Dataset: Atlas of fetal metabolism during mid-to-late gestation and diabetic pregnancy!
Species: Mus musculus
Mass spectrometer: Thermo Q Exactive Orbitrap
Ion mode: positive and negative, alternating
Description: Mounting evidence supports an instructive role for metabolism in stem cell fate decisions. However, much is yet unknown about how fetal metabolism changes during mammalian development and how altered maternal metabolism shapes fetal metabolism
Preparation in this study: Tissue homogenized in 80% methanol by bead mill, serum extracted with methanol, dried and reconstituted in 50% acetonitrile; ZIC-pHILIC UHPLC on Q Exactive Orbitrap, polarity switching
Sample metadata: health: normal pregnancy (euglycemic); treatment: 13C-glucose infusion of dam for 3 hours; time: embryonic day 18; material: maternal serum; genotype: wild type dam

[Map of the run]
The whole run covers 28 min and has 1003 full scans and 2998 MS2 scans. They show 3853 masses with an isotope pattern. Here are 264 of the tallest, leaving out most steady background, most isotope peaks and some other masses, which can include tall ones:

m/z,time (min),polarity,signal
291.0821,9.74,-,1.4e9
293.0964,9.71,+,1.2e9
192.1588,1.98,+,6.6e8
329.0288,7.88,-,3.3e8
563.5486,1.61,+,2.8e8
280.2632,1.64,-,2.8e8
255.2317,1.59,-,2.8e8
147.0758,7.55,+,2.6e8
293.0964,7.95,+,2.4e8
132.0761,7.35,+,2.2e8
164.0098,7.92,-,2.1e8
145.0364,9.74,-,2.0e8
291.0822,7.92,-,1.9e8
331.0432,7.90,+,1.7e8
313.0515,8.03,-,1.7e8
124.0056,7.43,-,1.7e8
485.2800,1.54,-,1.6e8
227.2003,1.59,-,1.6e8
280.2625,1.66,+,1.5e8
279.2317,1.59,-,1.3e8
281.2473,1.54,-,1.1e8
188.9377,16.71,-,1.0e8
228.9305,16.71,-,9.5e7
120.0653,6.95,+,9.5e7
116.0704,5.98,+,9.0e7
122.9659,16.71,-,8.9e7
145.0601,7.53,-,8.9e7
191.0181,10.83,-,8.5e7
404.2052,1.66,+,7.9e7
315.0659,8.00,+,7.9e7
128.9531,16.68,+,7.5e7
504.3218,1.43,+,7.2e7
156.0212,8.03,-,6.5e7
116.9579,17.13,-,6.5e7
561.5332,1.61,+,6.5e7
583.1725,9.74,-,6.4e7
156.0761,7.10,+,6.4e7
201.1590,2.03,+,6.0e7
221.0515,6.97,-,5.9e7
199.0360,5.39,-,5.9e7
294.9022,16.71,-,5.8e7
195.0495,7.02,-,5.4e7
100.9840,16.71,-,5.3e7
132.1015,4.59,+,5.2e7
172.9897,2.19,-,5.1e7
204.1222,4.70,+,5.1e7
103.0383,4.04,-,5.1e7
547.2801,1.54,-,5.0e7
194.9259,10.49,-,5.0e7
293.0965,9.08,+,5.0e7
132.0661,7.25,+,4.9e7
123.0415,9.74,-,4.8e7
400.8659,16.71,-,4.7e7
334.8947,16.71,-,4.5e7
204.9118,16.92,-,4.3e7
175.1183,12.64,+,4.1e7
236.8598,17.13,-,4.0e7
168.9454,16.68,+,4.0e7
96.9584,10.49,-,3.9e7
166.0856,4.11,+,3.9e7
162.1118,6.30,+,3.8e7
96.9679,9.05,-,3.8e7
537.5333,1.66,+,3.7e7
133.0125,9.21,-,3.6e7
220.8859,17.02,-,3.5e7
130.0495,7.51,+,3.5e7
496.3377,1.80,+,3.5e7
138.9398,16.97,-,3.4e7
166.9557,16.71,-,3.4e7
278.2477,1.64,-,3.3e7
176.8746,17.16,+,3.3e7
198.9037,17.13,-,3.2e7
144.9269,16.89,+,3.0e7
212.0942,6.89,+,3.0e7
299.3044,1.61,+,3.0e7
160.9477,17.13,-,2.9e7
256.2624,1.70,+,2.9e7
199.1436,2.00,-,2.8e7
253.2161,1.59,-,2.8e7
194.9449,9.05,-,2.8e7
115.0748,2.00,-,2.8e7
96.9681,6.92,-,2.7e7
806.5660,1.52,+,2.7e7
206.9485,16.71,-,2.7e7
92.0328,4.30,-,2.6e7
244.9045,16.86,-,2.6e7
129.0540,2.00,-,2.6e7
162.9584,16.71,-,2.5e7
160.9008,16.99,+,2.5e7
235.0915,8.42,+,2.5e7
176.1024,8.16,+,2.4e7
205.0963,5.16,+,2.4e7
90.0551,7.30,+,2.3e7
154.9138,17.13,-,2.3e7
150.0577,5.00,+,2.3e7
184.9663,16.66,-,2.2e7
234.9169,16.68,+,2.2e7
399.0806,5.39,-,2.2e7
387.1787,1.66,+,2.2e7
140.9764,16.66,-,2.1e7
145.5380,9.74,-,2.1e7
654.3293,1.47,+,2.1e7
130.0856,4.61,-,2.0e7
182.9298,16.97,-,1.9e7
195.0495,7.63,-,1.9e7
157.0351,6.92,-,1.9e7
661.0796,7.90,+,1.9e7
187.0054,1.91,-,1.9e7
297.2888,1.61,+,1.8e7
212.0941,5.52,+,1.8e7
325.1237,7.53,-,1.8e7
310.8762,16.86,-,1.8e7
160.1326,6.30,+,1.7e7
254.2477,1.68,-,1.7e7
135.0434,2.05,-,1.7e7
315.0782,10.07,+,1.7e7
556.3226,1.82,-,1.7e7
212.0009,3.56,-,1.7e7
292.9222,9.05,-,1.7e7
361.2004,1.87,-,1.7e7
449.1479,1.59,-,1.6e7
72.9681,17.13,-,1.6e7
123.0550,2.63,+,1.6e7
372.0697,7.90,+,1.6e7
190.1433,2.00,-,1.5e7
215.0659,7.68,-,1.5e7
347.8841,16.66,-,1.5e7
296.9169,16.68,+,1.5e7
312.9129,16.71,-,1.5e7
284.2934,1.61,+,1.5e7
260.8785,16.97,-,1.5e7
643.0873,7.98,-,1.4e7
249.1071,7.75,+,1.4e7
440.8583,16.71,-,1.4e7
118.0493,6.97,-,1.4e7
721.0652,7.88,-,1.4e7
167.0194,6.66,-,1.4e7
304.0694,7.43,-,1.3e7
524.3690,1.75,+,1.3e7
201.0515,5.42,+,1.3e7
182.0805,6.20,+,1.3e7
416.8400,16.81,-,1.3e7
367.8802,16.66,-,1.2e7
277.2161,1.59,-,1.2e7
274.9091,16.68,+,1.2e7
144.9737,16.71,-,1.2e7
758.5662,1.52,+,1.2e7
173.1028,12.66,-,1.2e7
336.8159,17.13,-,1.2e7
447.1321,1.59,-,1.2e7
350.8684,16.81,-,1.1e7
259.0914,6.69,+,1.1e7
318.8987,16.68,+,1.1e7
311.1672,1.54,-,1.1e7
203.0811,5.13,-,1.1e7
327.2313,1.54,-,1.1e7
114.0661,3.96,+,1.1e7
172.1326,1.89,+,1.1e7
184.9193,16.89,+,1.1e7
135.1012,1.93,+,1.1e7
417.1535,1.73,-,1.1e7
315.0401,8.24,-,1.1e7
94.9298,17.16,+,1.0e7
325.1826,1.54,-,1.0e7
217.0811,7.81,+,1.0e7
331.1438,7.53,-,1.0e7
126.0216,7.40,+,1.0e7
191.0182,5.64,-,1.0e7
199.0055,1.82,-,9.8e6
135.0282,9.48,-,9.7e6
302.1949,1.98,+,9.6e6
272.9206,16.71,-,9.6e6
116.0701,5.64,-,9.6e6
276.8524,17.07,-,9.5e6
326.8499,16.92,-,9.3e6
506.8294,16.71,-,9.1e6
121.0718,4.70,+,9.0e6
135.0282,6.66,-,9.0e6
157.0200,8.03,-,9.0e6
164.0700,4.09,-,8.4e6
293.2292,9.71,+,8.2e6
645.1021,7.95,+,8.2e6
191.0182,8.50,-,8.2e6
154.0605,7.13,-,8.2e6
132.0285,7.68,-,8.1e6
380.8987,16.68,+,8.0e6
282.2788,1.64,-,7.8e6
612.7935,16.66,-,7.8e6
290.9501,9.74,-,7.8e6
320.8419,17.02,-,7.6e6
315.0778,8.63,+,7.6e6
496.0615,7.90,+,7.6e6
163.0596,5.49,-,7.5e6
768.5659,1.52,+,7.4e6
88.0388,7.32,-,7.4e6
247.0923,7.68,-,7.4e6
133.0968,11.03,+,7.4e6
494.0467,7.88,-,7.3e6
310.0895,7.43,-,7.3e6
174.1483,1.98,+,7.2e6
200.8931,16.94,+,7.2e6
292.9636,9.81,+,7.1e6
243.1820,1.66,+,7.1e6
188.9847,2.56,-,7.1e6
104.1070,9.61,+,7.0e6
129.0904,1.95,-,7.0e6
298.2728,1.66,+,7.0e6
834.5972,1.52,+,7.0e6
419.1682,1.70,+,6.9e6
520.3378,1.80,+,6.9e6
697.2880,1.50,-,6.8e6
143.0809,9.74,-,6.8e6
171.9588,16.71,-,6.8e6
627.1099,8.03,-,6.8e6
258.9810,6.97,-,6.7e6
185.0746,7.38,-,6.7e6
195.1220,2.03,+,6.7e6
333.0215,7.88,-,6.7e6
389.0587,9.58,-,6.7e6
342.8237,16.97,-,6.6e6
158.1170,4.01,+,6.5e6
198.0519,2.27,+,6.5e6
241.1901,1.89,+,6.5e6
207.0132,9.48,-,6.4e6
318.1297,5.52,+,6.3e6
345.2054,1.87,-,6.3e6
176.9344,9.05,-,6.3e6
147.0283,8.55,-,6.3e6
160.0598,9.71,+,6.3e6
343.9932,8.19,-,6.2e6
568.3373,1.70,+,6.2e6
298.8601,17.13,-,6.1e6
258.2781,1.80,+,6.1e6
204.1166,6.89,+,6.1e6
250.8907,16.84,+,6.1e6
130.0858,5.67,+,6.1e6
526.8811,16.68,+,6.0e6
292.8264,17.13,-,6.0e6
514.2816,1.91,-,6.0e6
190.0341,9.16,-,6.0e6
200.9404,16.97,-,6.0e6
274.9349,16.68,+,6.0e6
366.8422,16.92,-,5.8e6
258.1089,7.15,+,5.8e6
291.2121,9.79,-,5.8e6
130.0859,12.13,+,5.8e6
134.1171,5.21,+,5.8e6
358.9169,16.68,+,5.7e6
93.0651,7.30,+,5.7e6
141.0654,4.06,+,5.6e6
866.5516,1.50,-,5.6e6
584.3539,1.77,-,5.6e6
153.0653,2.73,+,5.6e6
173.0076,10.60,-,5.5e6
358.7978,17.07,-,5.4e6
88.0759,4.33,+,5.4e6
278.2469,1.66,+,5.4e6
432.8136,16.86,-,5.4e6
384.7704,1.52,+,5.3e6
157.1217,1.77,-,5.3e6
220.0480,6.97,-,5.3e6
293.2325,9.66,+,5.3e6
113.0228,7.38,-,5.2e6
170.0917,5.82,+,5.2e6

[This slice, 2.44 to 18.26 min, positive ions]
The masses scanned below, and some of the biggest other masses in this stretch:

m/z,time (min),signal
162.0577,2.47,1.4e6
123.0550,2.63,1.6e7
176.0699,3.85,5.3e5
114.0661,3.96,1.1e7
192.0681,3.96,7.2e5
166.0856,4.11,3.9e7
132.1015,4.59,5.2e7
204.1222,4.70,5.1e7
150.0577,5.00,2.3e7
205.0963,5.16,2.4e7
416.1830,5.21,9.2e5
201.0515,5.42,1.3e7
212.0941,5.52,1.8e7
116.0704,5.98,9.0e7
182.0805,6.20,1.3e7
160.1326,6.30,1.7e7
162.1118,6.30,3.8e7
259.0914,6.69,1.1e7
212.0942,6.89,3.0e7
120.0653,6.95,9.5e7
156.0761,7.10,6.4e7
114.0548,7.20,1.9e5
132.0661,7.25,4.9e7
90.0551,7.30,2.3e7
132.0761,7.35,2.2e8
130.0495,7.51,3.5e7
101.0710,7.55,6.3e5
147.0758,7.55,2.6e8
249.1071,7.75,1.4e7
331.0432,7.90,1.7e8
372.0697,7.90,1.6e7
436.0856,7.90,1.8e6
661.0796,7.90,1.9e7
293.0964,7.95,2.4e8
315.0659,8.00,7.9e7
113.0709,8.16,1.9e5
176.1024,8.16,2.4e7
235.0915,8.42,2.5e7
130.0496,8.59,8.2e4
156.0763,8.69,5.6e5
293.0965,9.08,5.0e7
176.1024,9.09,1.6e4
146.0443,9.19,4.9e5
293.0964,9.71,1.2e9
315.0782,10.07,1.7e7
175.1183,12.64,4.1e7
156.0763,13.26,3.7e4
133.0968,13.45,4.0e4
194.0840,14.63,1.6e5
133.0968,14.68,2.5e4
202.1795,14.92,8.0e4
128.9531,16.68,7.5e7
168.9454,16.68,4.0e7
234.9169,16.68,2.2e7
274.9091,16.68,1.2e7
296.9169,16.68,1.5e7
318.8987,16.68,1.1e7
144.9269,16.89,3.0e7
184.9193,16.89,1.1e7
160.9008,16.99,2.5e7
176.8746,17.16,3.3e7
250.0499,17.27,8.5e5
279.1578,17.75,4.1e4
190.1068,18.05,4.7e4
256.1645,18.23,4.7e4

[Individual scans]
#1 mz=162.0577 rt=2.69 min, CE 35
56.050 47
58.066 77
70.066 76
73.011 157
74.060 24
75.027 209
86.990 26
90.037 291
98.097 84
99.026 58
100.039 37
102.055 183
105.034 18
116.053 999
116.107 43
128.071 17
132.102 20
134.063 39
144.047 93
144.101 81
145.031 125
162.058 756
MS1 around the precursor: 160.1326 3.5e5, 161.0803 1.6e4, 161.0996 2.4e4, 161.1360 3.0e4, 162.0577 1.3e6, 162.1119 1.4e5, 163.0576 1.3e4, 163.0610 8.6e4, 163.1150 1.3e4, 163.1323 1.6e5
Ion formula C6H12NO2S+; adduct and structure open.
Structure candidates for C6H11NO2S [M+H]+, most likely first: 2-methyl-1,3-thiazinane-4-carboxylic acid, CC1NC(C(=O)O)CCS1, p=0.07 | 2-(ethenylamino)-4-sulfanylbutanoic acid, C=CNC(CCS)C(=O)O, p=0.06 | O=C1SCCC1NCCO (in silico), p=0.05 | none of these, p=0.82
Peak formulas, by exact mass: 56.050: C3H6N+ (loss of C3H6O2S) | 58.066: C3H8N+ (loss of C3H4O2S) | 70.066: C4H8N+ (loss of C2H4O2S) | 73.011: C3H5S+ (loss of C3H7NO2) | 75.027: C3H7S+ (loss of C3H5NO2) | 90.037: C3H8NS+ (loss of C3H4O2) | 98.097: C6H12N+ (loss of O2S) | 99.026: C5H7S+ (loss of CH5NO2) | 102.055: C4H8NO2+ (loss of C2H4S) | 116.053: C5H10NS+ (loss of CH2O2) | 144.047: C6H10NOS+ (loss of H2O) | 145.031: C6H9O2S+ (loss of NH3) | 162.058: precursor

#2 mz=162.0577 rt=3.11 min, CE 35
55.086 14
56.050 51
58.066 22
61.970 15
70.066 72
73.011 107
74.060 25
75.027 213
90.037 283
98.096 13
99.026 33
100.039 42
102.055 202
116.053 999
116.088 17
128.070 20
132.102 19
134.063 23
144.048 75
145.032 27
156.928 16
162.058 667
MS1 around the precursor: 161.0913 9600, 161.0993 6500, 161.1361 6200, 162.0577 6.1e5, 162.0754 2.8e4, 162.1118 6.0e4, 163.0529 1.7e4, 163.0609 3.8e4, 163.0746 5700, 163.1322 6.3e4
Ion formula C6H12NO2S+; adduct and structure open.
Structure candidates for C6H11NO2S [M+H]+, most likely first: 2-methyl-1,3-thiazinane-4-carboxylic acid, CC1NC(C(=O)O)CCS1, p=0.07 | 2-(ethenylamino)-4-sulfanylbutanoic acid, C=CNC(CCS)C(=O)O, p=0.06 | O=C1SCCC1NCCO (in silico), p=0.05 | none of these, p=0.82
Peak formulas, by exact mass: 56.050: C3H6N+ (loss of C3H6O2S) | 70.066: C4H8N+ (loss of C2H4O2S) | 73.011: C3H5S+ (loss of C3H7NO2) | 75.027: C3H7S+ (loss of C3H5NO2) | 90.037: C3H8NS+ (loss of C3H4O2) | 100.039: C4H6NO2+ (loss of C2H6S) | 102.055: C4H8NO2+ (loss of C2H4S) | 116.053: C5H10NS+ (loss of CH2O2) | 144.048: C6H10NOS+ (loss of H2O) | 162.058: precursor

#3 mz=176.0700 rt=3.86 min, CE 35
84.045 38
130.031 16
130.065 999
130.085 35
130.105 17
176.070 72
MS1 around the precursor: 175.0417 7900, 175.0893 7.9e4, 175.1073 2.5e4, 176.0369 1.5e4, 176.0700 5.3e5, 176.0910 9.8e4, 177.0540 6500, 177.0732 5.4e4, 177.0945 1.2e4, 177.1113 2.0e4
Likely formula C10H9NO2 ([M+H]+, ion C10H10NO2+).
Structure candidates for C10H9NO2 [M+H]+, most likely first: Indole-3-acetic acid, O=C(O)Cc1c[nH]c2ccccc12, p=0.27 | none of these, p=0.73
Peak formulas, by exact mass: 130.065: C9H8N+ (loss of CH2O2) | 176.070: precursor

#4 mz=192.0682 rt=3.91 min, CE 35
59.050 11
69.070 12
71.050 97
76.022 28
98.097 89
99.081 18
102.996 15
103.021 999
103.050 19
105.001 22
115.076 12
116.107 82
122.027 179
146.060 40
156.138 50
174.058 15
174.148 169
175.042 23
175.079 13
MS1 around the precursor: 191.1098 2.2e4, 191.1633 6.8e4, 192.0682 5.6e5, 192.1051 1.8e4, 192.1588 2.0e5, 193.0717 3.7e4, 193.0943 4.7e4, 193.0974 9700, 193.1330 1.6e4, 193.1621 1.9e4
Likely formula C7H13NO3S ([M+H]+, ion C7H14NO3S+). Class: Carboxylic acids and derivatives.
Structure candidates for C7H13NO3S [M+H]+, most likely first: CC(=O)CCSCC(N)C(=O)O (in silico), p=0.18 | 2-amino-3-(4-oxobutan-2-ylsulfanyl)propanoic acid, CC(CC=O)SCC(N)C(=O)O, p=0.07 | none of these, p=0.75
Peak formulas, by exact mass: 71.050: C4H7O+ (loss of C3H7NO2S) | 98.097: C6H12N+ (loss of CH2O3S) | 103.021: C4H7OS+ (loss of C3H7NO2) | 116.107: C6H14NO+ (loss of CO2S) | 122.027: C3H8NO2S+ (loss of C4H6O)

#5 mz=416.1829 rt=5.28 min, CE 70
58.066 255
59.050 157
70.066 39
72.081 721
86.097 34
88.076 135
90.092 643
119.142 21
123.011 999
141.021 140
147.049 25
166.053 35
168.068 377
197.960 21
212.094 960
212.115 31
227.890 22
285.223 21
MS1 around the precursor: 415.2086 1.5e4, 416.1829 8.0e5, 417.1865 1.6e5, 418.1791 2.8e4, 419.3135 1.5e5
Tentative formulas, best first: C18H30N3O6S+, score 0.52. The first would be C18H29N3O6S as [M+H]+. Under C18H30N3O6S+: fragments: 212.094 C7H18NO4S+, 168.068 C5H14NO3S+, 141.021 C3H9O4S+, 123.011 C3H7O3S+, 90.092 C4H12NO+, 88.076 C4H10NO+, 72.081 C4H10N+, 59.050 C3H7O+, 58.066 C3H8N+.

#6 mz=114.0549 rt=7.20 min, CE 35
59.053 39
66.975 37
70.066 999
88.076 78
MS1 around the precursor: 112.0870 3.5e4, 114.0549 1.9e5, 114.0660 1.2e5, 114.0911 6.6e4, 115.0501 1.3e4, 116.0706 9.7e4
Ion formula C5H8NO2+; adduct and structure open.
Structure candidates for C5H7NO2 [M+H]+, most likely first: 3,4-Dihydro-2H-pyrrole-5-carboxylic acid, O=C(O)C1=NCCC1, p=0.10 | none of these, p=0.90
Peak formulas, by exact mass: 70.066: C4H8N+ (loss of CO2)

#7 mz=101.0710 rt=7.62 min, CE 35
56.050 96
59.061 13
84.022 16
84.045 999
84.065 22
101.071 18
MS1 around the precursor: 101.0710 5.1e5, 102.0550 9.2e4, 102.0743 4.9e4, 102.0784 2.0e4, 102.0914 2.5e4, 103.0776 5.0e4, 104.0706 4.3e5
Ion formula C4H9N2O+; adduct and structure open.
Peak formulas, by exact mass: 56.050: C3H6N+ (loss of CH3NO) | 84.045: C4H6NO+ (loss of NH3) | 101.071: precursor

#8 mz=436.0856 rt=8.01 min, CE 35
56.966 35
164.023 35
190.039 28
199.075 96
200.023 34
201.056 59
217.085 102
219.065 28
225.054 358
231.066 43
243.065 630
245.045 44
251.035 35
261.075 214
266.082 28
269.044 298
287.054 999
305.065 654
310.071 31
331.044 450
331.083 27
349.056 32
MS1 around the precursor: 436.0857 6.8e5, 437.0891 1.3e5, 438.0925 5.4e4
Level 4: C19H18NO11+.
Peak formulas, by exact mass: 199.075: C13H11O2+ | 217.085: C13H13O3+ | 225.054: C14H9O3+ | 231.066: C13H11O4+ | 243.065: C14H11O4+ (loss of C5H7NO7) | 245.045: C13H9O5+ (loss of C6H9NO6) | 261.075: C14H13O5+ (loss of C5H5NO6) | 269.044: C15H9O5+ (loss of C4H9NO6) | 287.054: C15H11O6+ (loss of C4H7NO5) | 305.065: C15H13O7+ (loss of C4H5NO4) | 331.044: C16H11O8+ (loss of C3H7NO3)

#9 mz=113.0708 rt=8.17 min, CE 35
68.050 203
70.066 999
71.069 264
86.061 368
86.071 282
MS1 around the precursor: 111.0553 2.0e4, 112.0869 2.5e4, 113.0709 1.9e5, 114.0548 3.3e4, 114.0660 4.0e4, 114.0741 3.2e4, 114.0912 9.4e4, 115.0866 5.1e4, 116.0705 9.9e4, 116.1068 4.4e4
Ion formula C5H9N2O+; adduct and structure open.
Peak formulas, by exact mass: 68.050: C4H6N+ (loss of CH3NO) | 70.066: C4H8N+ (loss of HNCO) | 86.061: C4H8NO+ (loss of HCN)

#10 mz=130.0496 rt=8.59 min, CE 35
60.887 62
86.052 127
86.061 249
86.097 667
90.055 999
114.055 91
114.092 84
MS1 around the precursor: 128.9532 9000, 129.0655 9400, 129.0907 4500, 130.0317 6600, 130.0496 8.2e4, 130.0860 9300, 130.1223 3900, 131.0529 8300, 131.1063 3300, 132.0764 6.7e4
Ion formula C5H8NO3+; adduct and structure open. This ion alone may not settle the call.
Peak formulas, by exact mass: 86.061: C4H8NO+ (loss of CO2)

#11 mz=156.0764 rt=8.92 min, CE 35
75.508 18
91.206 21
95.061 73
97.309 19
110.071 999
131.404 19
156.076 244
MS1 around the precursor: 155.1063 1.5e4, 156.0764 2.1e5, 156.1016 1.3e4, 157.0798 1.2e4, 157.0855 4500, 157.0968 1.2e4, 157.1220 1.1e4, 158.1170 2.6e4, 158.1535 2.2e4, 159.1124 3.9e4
histidine, NC(Cc1c[nH]cn1)C(=O)O; C6H9N3O2, [M+H]+. No standard was run. Class: Carboxylic acids and derivatives.
Structure candidates for C6H9N3O2 [M+H]+, most likely first: histidine, NC(Cc1c[nH]cn1)C(=O)O, p=0.95 | none of these, p=0.05
Peak formulas, by exact mass: 95.061: C5H7N2+ (loss of CH3NO2) | 110.071: C5H8N3+ histidine immonium | 156.076: precursor

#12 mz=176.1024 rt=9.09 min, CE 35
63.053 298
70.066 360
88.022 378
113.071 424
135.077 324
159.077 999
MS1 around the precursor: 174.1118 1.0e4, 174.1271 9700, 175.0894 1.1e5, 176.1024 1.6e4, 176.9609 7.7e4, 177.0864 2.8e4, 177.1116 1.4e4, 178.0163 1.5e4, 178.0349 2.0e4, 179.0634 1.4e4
Ion formula C6H14N3O3+; adduct and structure open. Class: Carboxylic acids and derivatives.
Peak formulas, by exact mass: 70.066: C4H8N+ (loss of C2H6N2O3) | 113.071: C5H9N2O+ (loss of CH5NO2) | 135.077: C4H11N2O3+ (loss of C2H3N) | 159.077: C6H11N2O3+ (loss of NH3)

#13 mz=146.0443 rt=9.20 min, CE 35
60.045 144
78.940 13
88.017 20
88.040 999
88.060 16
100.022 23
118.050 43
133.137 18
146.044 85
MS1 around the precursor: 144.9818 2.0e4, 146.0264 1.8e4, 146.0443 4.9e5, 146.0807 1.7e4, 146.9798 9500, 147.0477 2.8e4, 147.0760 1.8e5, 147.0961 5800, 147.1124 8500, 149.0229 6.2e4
Ion formula C5H8NO4+; adduct and structure open. May be an in-source fragment.
Peak formulas, by exact mass: 60.045: C2H6NO+ (loss of C3H2O3) | 88.040: C3H6NO2+ (loss of C2H2O2) | 118.050: C4H8NO3+ (loss of CO) | 146.044: precursor

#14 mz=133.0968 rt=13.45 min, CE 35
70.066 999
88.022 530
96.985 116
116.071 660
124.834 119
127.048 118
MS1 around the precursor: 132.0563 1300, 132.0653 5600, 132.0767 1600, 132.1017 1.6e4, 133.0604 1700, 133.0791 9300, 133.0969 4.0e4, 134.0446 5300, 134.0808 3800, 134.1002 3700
Likely formula C5H12N2O2 ([M+H]+, ion C5H13N2O2+).
Structure candidates for C5H12N2O2 [M+H]+, most likely first: Ornithine, NCCCC(N)C(=O)O, p=0.26 | none of these, p=0.74
Peak formulas, by exact mass: 70.066: C4H8N+ (loss of CH5NO2) | 116.071: C5H10NO2+ (loss of NH3)

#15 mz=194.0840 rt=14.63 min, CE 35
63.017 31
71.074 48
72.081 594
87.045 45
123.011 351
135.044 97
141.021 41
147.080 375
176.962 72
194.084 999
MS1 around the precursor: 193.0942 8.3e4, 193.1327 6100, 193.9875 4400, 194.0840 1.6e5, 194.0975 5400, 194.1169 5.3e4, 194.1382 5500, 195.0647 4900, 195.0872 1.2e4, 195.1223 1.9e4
Ion formula probably C7H16NO3S+.
Peak formulas, by exact mass: 72.081: C4H10N+ (loss of C3H6O3S) | 87.045: C4H7O2+ (loss of C3H9NOS) | 123.011: C3H7O3S+ (loss of C4H9N) | 194.084: precursor

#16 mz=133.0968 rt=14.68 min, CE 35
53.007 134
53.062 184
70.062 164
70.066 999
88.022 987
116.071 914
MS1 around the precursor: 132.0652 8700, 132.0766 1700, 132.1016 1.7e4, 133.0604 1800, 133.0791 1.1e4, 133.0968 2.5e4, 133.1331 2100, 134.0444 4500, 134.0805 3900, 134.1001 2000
[M+H]+ of C5H12N2O2; a weak lead is Ornithine, NCCCC(N)C(=O)O or something close to it. Class: Carboxylic acids and derivatives.
Structure candidates for C5H12N2O2 [M+H]+, most likely first: Ornithine, NCCCC(N)C(=O)O, p=0.29 | none of these, p=0.71
Peak formulas, by exact mass: 70.066: C4H8N+ (loss of CH5NO2) | 116.071: C5H10NO2+ (loss of NH3)

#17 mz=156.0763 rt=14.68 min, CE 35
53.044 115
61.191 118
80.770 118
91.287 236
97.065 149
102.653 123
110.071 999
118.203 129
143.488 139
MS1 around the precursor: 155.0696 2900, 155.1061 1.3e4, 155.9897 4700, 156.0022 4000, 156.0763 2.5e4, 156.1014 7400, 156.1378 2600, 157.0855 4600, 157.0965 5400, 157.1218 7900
Likely formula C6H9N3O2 ([M+H]+, ion C6H10N3O2+).

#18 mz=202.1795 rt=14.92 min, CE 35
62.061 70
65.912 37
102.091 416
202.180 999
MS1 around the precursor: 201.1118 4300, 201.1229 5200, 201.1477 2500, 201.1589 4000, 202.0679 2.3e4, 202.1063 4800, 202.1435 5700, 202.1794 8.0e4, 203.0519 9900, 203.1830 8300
Ion formula C11H24NO2+; adduct and structure open.
Structure candidates for C11H23NO2 [M+H]+, most likely first: 4-Hydroxy-1-(2-hydroxyethyl)-2,2,6,6-tetramethylpiperidine, CC1(C)CC(O)CC(C)(C)N1CCO, p=0.24 | none of these, p=0.76
Peak formulas, by exact mass: 62.061: C2H8NO+ (loss of C9H16O) | 102.091: C5H12NO+ (loss of C6H12O) | 202.180: precursor

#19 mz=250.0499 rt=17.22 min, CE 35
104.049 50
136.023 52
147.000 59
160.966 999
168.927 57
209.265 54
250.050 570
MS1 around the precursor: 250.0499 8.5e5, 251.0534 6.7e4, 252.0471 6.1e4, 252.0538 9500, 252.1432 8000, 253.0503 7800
Ion formula C7H17KNO4S+; adduct and structure open. This ion alone may not settle the call.
Peak formulas, by exact mass: 104.049: C7H6N+ | 160.966: C3H6KO3S+ (loss of C4H11NO) | 250.050: precursor

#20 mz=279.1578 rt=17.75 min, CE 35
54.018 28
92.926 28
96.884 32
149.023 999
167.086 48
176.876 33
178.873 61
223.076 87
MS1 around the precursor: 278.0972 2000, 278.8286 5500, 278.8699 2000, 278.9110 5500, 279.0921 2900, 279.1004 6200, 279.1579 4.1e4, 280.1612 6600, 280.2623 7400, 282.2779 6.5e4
Ion formula C16H23O4+; adduct and structure open.
Structure candidates for C16H22O4 [M+H]+, most likely first: Diisobutyl phthalate, CC(C)COC(=O)c1ccccc1C(=O)OCC(C)C, p=0.29 | Dibutyl phthalate, CCCCOC(=O)c1ccccc1C(=O)OCCCC, p=0.05 | MEHP, CCCCC(CC)COC(=O)c1ccccc1C(=O)O, p=0.03 | none of these, p=0.63
Peak formulas, by exact mass: 149.023: C8H5O3+ (loss of C8H18O) | 167.086: C13H11+

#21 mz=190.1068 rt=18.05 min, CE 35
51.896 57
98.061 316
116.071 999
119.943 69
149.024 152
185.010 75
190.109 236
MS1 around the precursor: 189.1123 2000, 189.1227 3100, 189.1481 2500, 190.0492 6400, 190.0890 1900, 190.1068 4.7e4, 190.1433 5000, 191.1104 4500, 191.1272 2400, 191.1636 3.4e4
Ion formula C8H16NO4+; adduct and structure open. A better scan would help confirm this.
Peak formulas, by exact mass: 116.071: C5H10NO2+ (loss of C3H6O2) | 190.109: precursor

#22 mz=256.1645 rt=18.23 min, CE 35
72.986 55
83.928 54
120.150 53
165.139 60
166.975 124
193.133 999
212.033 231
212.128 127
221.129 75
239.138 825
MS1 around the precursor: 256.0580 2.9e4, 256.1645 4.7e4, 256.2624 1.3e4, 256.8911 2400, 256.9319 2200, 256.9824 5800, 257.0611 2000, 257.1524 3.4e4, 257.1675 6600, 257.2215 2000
Likely formula C12H18N2O3 ([M+NH4]+, ion C12H22N3O3+).
Peak formulas, by exact mass: 165.139: C10H17N2+ (loss of C2H5NO3) | 193.133: C11H17N2O+ (loss of CH5NO2) | 212.128: C11H18NO3+ (loss of CH4N2) | 221.129: C12H17N2O2+ (loss of H2O + NH3) | 239.138: C12H19N2O3+ (loss of NH3)

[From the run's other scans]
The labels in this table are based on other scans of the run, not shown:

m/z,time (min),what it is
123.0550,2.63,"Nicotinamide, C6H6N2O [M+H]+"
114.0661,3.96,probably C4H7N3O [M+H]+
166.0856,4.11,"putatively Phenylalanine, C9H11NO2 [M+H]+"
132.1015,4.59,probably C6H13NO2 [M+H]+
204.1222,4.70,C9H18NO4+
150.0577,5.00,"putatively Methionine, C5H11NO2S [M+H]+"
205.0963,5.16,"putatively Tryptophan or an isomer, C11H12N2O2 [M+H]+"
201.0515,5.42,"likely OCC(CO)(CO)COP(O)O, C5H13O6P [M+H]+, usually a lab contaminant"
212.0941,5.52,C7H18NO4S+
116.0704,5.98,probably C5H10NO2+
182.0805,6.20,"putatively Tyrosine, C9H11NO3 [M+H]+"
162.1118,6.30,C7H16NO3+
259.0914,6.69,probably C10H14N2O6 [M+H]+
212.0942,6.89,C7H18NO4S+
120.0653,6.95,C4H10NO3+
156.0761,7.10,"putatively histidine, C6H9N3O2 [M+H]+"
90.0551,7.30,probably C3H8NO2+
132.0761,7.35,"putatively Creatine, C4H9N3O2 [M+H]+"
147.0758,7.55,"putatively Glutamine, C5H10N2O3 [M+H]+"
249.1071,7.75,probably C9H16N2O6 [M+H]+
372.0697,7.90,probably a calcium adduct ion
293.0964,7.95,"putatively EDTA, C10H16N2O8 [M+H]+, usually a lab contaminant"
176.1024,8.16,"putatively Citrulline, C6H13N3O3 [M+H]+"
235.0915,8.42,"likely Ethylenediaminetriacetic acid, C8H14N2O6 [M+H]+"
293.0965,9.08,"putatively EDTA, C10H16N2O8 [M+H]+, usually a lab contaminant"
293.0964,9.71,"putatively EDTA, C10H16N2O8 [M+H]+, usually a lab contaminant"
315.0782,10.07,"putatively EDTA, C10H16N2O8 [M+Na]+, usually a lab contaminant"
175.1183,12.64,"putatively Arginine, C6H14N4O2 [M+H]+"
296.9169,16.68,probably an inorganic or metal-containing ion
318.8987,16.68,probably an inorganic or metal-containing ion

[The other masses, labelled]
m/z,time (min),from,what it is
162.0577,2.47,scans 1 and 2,C6H12NO2S+
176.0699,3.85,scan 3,probably C10H9NO2 [M+H]+
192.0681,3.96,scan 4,probably C7H13NO3S [M+H]+
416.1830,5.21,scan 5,not assigned
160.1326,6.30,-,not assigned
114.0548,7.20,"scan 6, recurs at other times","C5H8NO2+ (perhaps background, or a peak's tail)"
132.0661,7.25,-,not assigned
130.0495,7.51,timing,probably [M+H-NH3]+ of the molecule that gives 147.0758 (putatively Glutamine)
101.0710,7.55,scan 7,C4H9N2O+
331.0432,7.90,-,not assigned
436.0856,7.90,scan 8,C19H18NO11+
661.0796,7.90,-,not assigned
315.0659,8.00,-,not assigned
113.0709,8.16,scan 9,C5H9N2O+
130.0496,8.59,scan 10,probably C5H8NO3+
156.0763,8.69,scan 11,"histidine, C6H9N3O2 [M+H]+"
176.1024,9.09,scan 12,C6H14N3O3+
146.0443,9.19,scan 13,C5H8NO4+
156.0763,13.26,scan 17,probably C6H9N3O2 [M+H]+
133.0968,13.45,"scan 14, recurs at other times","probably C5H12N2O2 [M+H]+ (perhaps background, or a peak's tail)"
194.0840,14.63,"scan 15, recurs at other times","tentatively C7H16NO3S+ (perhaps background, or a peak's tail)"
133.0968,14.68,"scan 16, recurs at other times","tentatively Ornithine or an isomer, C5H12N2O2 [M+H]+ (perhaps background, or a peak's tail)"
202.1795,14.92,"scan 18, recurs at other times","C11H24NO2+ (perhaps background, or a peak's tail)"
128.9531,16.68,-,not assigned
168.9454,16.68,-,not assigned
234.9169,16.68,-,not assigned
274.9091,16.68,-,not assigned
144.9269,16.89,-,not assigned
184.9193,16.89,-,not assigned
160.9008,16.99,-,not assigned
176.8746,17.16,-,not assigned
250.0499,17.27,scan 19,probably C7H17KNO4S+
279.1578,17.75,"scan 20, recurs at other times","C16H23O4+ (perhaps background, or a peak's tail)"
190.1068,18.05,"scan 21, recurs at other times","probably C8H16NO4+ (perhaps background, or a peak's tail)"
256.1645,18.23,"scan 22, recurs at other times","probably C12H18N2O3 [M+NH4]+ (perhaps background, or a peak's tail)"

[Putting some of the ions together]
- At 7.55 min, 2 masses probably come from one molecule, putatively Glutamine (C5H10N2O3): 147.0758 [M+H]+ and 130.0495 [M+H-NH3]+.